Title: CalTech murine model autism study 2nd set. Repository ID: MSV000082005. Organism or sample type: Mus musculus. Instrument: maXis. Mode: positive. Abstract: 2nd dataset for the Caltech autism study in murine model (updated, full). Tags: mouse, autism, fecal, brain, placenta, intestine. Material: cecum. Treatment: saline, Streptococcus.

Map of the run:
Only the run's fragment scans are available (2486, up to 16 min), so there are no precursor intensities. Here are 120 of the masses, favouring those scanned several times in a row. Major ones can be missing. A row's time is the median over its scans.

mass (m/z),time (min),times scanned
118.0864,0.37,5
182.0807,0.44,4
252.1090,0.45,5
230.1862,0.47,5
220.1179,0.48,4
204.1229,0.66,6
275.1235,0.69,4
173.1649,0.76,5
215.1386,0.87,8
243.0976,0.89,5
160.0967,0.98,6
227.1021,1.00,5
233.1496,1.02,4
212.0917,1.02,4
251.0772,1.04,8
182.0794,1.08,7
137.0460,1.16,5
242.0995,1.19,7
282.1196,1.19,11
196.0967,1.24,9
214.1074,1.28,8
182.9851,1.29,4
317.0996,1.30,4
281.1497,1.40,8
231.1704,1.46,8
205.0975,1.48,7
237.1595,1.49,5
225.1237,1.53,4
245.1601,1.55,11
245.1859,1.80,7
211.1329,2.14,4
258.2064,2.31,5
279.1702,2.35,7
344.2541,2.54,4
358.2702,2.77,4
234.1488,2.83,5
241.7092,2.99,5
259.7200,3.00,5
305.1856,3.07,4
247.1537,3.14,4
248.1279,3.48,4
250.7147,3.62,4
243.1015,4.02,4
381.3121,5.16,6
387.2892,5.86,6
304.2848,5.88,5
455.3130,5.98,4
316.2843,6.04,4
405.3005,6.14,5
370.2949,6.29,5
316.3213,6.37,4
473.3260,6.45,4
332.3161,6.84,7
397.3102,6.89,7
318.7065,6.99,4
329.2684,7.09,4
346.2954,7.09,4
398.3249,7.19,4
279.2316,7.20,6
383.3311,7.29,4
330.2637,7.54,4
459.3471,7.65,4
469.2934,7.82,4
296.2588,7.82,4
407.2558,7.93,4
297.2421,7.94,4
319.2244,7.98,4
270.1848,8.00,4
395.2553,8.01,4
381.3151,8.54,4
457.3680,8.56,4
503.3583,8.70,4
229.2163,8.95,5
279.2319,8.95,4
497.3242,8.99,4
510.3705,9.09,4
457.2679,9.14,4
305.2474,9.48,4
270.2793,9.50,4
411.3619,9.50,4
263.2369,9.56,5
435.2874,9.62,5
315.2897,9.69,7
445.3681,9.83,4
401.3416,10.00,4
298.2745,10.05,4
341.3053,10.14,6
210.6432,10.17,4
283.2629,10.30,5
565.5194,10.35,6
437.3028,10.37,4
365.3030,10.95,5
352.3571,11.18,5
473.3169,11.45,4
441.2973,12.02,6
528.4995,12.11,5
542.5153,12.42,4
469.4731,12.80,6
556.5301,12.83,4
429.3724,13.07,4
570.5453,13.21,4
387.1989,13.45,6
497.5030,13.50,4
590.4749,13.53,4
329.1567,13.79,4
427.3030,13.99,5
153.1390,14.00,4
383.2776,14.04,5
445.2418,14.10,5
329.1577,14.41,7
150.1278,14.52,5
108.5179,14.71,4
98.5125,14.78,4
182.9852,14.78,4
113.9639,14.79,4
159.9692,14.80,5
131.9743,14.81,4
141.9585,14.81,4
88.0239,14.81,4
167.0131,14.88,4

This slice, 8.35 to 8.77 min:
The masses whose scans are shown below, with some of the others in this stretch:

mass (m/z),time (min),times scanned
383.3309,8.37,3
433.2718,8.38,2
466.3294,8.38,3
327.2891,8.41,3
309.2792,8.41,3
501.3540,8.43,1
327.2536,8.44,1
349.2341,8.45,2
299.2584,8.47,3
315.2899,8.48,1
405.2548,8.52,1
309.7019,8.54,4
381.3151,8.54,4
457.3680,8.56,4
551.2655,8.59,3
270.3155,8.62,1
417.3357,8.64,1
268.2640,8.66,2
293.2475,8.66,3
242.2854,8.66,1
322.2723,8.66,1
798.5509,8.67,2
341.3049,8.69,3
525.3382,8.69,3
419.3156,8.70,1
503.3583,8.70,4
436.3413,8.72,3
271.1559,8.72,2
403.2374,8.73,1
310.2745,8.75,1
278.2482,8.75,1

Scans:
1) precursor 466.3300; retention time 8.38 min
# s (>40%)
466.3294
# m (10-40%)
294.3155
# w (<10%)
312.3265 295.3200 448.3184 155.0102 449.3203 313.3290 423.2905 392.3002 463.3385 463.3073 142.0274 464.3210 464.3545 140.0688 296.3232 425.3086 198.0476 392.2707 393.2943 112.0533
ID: Likely formula C23H48NO6P ([M+H]+, ion C23H49NO6P+). Class: Glycerophospholipids.
Annotated peaks:
  142.0274 = C2H9NO4P+
  155.0102 = C3H8O5P+
  294.3155 = C20H40N+
  312.3265 = C20H42NO+
  423.2905 = C21H44O6P+ (C2H5N lost)
  448.3184 = C23H47NO5P+ (H2O lost)
  466.3294 = C23H49NO6P+ (precursor)
Candidates for C23H48NO6P [M+H]+, with the chance of each:
  CCCCCCCCC=CCCCCCCCCNCCOP(=O)(O)OCC(O)CO (in silico) 0.09
  other 0.91

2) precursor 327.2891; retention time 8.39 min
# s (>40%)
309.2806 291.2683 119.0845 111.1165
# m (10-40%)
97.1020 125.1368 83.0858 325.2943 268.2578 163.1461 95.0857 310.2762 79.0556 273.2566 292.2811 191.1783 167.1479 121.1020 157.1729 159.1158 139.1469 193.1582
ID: The ion is C20H39O3+.
Annotated peaks:
  79.0556 = C6H7+
  83.0858 = C6H11+
  95.0857 = C7H11+
  97.1020 = C7H13+
  111.1165 = C8H15+
  119.0845 = C9H11+
  121.1020 = C9H13+
  273.2566 = C20H33+ (3 H2O lost)
  291.2683 = C20H35O+ (2 H2O lost)
  309.2806 = C20H37O2+ (H2O lost)

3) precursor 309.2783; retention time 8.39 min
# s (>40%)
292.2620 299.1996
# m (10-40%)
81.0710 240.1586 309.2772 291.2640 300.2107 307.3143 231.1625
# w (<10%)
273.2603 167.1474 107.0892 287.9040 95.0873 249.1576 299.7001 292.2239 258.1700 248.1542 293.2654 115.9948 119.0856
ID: Ion formula probably C20H37O2+. Much of the strong signal is not assigned to this ion.

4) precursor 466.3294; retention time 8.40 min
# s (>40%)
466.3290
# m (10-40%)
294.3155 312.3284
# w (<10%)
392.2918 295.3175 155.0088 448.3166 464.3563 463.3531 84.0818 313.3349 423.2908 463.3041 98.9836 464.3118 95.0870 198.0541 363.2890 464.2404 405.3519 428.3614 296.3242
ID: Likely formula C23H48NO6P ([M+H]+, ion C23H49NO6P+). Class: Glycerophospholipids.
Annotated peaks:
  84.0818 = C5H10N+
  98.9836 = H4O4P+
  294.3155 = C20H40N+
  312.3284 = C20H42NO+
  363.2890 = C23H39O3+
  392.2918 = C20H43NO4P+ (C3H6O2 lost)
  423.2908 = C21H44O6P+ (C2H5N lost)
  448.3166 = C23H47NO5P+ (H2O lost)
  466.3290 = C23H49NO6P+ (precursor)
Candidates for C23H48NO6P [M+H]+, with the chance of each:
  CCCCCCCCC=CCCCCCCCCNCCOP(=O)(O)OCC(O)CO (in silico) 0.09
  other 0.91

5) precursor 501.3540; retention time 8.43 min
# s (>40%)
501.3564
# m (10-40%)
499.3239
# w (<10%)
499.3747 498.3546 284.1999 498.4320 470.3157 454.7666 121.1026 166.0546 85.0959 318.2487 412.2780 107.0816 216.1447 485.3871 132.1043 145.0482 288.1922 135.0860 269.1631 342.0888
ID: By mass alone: 121.1026 C9H13+.

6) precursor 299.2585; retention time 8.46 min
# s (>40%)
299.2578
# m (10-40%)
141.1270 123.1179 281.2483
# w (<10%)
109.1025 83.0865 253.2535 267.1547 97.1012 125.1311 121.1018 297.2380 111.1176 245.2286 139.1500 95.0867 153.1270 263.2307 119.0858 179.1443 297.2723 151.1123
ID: The ion is C18H35O3+.
Annotated peaks:
  83.0865 = C6H11+
  95.0867 = C7H11+
  97.1012 = C7H13+
  109.1025 = C8H13+
  111.1176 = C8H15+
  119.0858 = C9H11+
  121.1018 = C9H13+
  123.1179 = C9H15+
  141.1270 = C9H17O+
  151.1123 = C10H15O+
  153.1270 = C10H17O+
  245.2286 = C18H29+ (3 H2O lost)
  253.2535 = C17H33O+ (CH2O2 lost)
  281.2483 = C18H33O2+ (H2O lost)
  299.2578 = C18H35O3+ (precursor)

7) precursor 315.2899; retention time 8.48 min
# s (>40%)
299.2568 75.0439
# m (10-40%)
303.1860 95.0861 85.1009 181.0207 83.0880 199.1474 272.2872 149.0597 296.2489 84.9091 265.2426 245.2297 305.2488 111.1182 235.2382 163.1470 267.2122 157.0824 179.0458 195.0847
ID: Ion formula probably C19H39O3+. Much of the strong signal is not assigned to this ion.

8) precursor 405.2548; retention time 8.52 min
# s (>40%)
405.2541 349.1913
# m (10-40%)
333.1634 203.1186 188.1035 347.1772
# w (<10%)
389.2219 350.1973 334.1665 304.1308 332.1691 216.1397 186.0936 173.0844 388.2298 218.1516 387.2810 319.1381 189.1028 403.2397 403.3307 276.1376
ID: Ion formula probably C26H33N2O2+.
Annotated peaks:
  173.0844 = C11H11NO+•
  189.1028 = C11H13N2O+
  203.1186 = C12H15N2O+
  216.1397 = C14H18NO+
  276.1376 = C19H18NO+
  347.1772 = C22H23N2O2+ (C4H10 lost)
  349.1913 = C22H25N2O2+ (C4H8 lost)
  388.2298 = C26H30NO2+ (NH3 lost)
  389.2219 = C25H29N2O2+ (CH4 lost)
  405.2541 = C26H33N2O2+ (precursor)
Candidates for C26H32N2O2 [M+H]+, with the chance of each:
  CCOc1ccc2c(c1)C(C)=CC(C)(C)N2c1cc(O)cc2c1NC(C)(C)C=C2C 0.16
  other 0.84

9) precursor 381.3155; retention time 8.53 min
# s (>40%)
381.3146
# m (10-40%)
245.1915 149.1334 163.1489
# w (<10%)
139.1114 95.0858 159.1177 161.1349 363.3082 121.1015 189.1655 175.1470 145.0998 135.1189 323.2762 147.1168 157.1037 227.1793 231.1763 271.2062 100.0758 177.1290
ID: Ion formula probably C27H41O+.
Annotated peaks:
  95.0858 = C7H11+
  121.1015 = C9H13+
  139.1114 = C9H15O+
  147.1168 = C11H15+
  149.1334 = C11H17+
  159.1177 = C12H15+
  163.1489 = C12H19+
  177.1290 = C12H17O+
  189.1655 = C14H21+
  227.1793 = C17H23+
  231.1763 = C16H23O+
  245.1915 = C17H25O+
  271.2062 = C19H27O+
  323.2762 = C24H35+ (C3H6O lost)
  381.3146 = C27H41O+ (precursor)

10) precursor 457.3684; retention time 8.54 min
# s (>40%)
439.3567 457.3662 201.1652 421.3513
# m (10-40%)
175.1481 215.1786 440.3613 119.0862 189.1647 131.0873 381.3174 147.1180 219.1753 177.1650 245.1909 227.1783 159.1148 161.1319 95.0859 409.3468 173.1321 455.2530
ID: Likely formula C30H48O3 ([M+H]+, ion C30H49O3+).
Annotated peaks:
  95.0859 = C7H11+
  119.0862 = C9H11+
  147.1180 = C11H15+
  161.1319 = C12H17+
  173.1321 = C13H17+
  175.1481 = C13H19+
  177.1650 = C13H21+
  189.1647 = C14H21+
  201.1652 = C15H21+
  215.1786 = C16H23+
  219.1753 = C15H23O+
  227.1783 = C17H23+
  245.1909 = C17H25O+
  381.3174 = C27H41O+ (C3H8O2 lost)
  409.3468 = C29H45O+ (CH4O2 lost)
  439.3567 = C30H47O2+ (H2O lost)

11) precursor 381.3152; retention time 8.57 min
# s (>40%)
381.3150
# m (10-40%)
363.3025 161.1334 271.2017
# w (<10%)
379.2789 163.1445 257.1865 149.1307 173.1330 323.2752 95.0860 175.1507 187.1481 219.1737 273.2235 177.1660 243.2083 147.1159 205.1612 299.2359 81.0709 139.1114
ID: Ion formula probably C27H41O+.
Annotated peaks:
  81.0709 = C6H9+
  95.0860 = C7H11+
  139.1114 = C9H15O+
  147.1159 = C11H15+
  161.1334 = C12H17+
  173.1330 = C13H17+
  187.1481 = C14H19+
  219.1737 = C15H23O+
  273.2235 = C19H29O+
  299.2359 = C21H31O+ (C6H10 lost)
  323.2752 = C24H35+ (C3H6O lost)
  363.3025 = C27H39+ (H2O lost)
  381.3150 = C27H41O+ (precursor)

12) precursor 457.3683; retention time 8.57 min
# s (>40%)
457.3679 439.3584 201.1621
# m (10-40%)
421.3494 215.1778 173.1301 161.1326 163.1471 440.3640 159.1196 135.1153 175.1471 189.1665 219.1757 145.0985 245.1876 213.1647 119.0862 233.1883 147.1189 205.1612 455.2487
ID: The ion is C30H49O3+. This scan alone may not settle the call.

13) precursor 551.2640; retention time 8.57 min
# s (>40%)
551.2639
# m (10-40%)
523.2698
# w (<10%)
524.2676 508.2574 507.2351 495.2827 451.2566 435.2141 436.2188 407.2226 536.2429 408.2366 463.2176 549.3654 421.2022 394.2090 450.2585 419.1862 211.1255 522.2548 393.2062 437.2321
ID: Neutral losses: CO to 523.2698, HNCO to 508.2574.

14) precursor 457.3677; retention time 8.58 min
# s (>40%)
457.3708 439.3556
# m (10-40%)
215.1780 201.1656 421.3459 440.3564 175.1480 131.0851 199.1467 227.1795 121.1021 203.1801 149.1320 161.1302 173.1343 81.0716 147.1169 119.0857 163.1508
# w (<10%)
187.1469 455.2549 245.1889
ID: Likely formula C30H48O3 ([M+H]+, ion C30H49O3+).
Annotated peaks:
  119.0857 = C9H11+
  121.1021 = C9H13+
  131.0851 = C10H11+
  147.1169 = C11H15+
  149.1320 = C11H17+
  175.1480 = C13H19+
  201.1656 = C15H21+
  203.1801 = C15H23+
  227.1795 = C17H23+
  245.1889 = C17H25O+
  421.3459 = C30H45O+ (2 H2O lost)
  439.3556 = C30H47O2+ (H2O lost)
  457.3708 = C30H49O3+ (precursor)

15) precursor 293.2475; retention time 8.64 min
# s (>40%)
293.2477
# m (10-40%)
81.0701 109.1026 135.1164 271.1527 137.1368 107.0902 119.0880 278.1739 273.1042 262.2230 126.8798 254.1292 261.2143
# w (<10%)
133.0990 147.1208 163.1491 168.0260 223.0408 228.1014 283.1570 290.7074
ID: The ion is C19H33O2+.

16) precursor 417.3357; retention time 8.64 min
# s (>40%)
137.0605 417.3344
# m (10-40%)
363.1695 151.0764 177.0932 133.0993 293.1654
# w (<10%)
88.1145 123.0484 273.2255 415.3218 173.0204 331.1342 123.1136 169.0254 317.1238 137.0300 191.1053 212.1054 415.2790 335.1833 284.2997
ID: The ion is C27H45O3+.
Annotated peaks:
  137.0605 = C8H9O2+
  151.0764 = C9H11O2+
  417.3344 = C27H45O3+ (precursor)

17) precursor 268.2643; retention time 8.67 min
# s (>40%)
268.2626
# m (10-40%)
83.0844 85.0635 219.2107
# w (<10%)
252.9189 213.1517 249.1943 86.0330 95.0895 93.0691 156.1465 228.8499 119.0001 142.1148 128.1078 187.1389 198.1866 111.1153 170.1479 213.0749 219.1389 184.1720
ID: Ion formula probably C17H34NO+.

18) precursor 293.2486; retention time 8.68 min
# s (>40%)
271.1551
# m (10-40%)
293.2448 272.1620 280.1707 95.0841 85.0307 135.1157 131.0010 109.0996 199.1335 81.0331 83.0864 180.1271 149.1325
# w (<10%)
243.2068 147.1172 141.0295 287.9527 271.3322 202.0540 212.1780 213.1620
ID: Ion formula probably C19H33O2+. Much of the strong signal is not assigned to this ion.

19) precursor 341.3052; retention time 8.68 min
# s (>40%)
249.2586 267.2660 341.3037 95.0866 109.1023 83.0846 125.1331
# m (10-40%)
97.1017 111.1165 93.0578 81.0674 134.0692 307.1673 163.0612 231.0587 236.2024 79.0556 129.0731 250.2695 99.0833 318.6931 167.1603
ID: The ion is C21H41O3+.

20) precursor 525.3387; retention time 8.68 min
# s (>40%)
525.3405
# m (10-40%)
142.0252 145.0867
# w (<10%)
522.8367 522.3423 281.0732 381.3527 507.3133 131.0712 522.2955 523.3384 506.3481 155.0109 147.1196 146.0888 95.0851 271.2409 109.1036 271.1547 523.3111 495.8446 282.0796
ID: By mass alone: 131.0712 C6H11O3+.

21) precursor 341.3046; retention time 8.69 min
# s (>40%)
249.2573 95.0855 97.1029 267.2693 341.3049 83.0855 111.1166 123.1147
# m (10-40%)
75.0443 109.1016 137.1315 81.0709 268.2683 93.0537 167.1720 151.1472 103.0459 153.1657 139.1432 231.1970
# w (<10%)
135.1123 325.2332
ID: The ion is C21H41O3+.
Annotated peaks:
  75.0443 = C3H7O2+
  81.0709 = C6H9+
  83.0855 = C6H11+
  93.0537 = C3H9O3+
  95.0855 = C7H11+
  109.1016 = C8H13+
  111.1166 = C8H15+
  137.1315 = C10H17+
  151.1472 = C11H19+
  231.1970 = C13H27O3+
  249.2573 = C18H33+ (C3H8O3 lost)
  267.2693 = C18H35O+ (C3H6O2 lost)
  341.3049 = C21H41O3+ (precursor)

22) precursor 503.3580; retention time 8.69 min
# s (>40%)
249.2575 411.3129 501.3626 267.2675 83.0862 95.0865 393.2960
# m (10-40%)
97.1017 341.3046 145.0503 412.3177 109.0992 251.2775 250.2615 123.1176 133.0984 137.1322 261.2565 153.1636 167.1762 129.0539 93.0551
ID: Ion formula probably C27H51O8+.
Annotated peaks:
  83.0862 = C6H11+
  93.0551 = C3H9O3+
  95.0865 = C7H11+
  97.1017 = C7H13+
  123.1176 = C9H15+
  129.0539 = C6H9O3+
  137.1322 = C10H17+
  145.0503 = C6H9O4+
  153.1636 = C11H21+
  249.2575 = C18H33+
  261.2565 = C19H33+
  267.2675 = C18H35O+
  341.3046 = C21H41O3+
  411.3129 = C24H43O5+ (C3H8O3 lost)

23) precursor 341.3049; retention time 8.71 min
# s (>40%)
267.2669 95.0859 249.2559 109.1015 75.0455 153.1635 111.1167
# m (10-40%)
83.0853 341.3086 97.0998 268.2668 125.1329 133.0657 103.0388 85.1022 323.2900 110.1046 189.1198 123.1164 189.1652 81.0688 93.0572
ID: [M+H]+ of C21H40O3; a weak lead is (2-heptadec-8-enyl-1,3-dioxolan-4-yl)methanol, CCCCCCCCC=CCCCCCCCC1OCC(CO)O1 or something close to it.

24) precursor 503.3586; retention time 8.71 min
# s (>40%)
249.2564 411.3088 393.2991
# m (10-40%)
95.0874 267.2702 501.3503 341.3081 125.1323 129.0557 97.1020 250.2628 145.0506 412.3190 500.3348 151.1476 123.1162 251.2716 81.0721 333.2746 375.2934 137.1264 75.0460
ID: A weak lead: MGMG O-18:2, C27H50O8, [M+H]+.
Annotated peaks:
  97.1020 = C7H13+
  123.1162 = C9H15+
  125.1323 = C9H17+
  129.0557 = C6H9O3+
  145.0506 = C6H9O4+
  151.1476 = C11H19+
  249.2564 = C18H33+
  267.2702 = C18H35O+
  341.3081 = C21H41O3+
  393.2991 = C24H41O4+
  411.3088 = C24H43O5+ (C3H8O3 lost)

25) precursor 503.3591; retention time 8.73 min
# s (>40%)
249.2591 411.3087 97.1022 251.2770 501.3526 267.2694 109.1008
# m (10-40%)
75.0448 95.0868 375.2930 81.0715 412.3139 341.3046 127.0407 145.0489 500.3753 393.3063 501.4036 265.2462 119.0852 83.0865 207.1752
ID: Ion formula probably C27H51O8+.
Annotated peaks:
  75.0448 = C3H7O2+
  83.0865 = C6H11+
  95.0868 = C7H11+
  97.1022 = C7H13+
  109.1008 = C8H13+
  119.0852 = C9H11+
  145.0489 = C6H9O4+
  207.1752 = C14H23O+
  249.2591 = C18H33+
  267.2694 = C18H35O+
  341.3046 = C21H41O3+
  375.2930 = C24H39O3+
  411.3087 = C24H43O5+ (C3H8O3 lost)

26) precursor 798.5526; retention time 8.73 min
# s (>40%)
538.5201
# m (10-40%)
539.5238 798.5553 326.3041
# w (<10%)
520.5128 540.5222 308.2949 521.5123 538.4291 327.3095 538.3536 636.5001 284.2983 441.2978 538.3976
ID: A weak lead: PI-Cer 34:0;O3, C40H80NO12P, [M+H]+.
Annotated peaks:
  308.2949 = C20H38NO+
  326.3041 = C20H40NO2+
  520.5128 = C34H66NO2+
  521.5123 = C38H65+
  538.5201 = C34H68NO3+
  798.5553 = C40H81NO12P+ (precursor)

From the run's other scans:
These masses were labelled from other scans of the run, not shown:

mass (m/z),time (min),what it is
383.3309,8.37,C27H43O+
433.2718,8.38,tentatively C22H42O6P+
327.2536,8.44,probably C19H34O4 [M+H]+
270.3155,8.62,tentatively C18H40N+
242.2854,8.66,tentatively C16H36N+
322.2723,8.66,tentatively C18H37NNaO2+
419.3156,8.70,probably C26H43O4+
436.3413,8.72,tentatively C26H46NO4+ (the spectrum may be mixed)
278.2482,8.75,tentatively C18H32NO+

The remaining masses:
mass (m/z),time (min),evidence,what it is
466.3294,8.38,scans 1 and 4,probably C23H48NO6P [M+H]+
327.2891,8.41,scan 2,C20H39O3+
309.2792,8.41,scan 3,tentatively C20H37O2+ (the spectrum may be mixed)
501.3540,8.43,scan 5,unlabelled
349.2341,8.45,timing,probably [M+Na]+ of the molecule that gives 327.2536 (C19H34O4)
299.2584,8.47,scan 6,C18H35O3+
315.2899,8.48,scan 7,tentatively C19H39O3+ (the spectrum may be mixed)
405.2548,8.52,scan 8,tentatively C26H33N2O2+
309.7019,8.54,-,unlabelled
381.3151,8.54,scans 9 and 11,tentatively C27H41O+
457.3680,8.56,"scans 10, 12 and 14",probably C30H48O3 [M+H]+
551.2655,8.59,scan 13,unlabelled
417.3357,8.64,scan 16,C27H45O3+
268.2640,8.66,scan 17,tentatively C17H34NO+
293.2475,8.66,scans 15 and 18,probably C19H33O2+
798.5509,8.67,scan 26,"tentatively PI-Cer 34:0;O3, C40H80NO12P [M+H]+"
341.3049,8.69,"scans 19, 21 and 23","tentatively (2-heptadec-8-enyl-1,3-dioxolan-4-yl)methanol or an isomer, C21H40O3 [M+H]+"
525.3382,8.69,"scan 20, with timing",probably [M+Na]+ of the molecule that gives 503.3583 (tentatively MGMG O-18:2)
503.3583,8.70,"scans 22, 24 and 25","tentatively MGMG O-18:2, C27H50O8 [M+H]+"
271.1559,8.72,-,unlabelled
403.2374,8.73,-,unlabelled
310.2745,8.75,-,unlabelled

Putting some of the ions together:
- At 8.44 min, 2 masses probably come from one molecule, C19H34O4: 327.2536 [M+H]+ and 349.2341 [M+Na]+.
- At 8.70 min, 2 masses probably come from one molecule, tentatively MGMG O-18:2 (C27H50O8): 503.3583 [M+H]+ and 525.3382 [M+Na]+.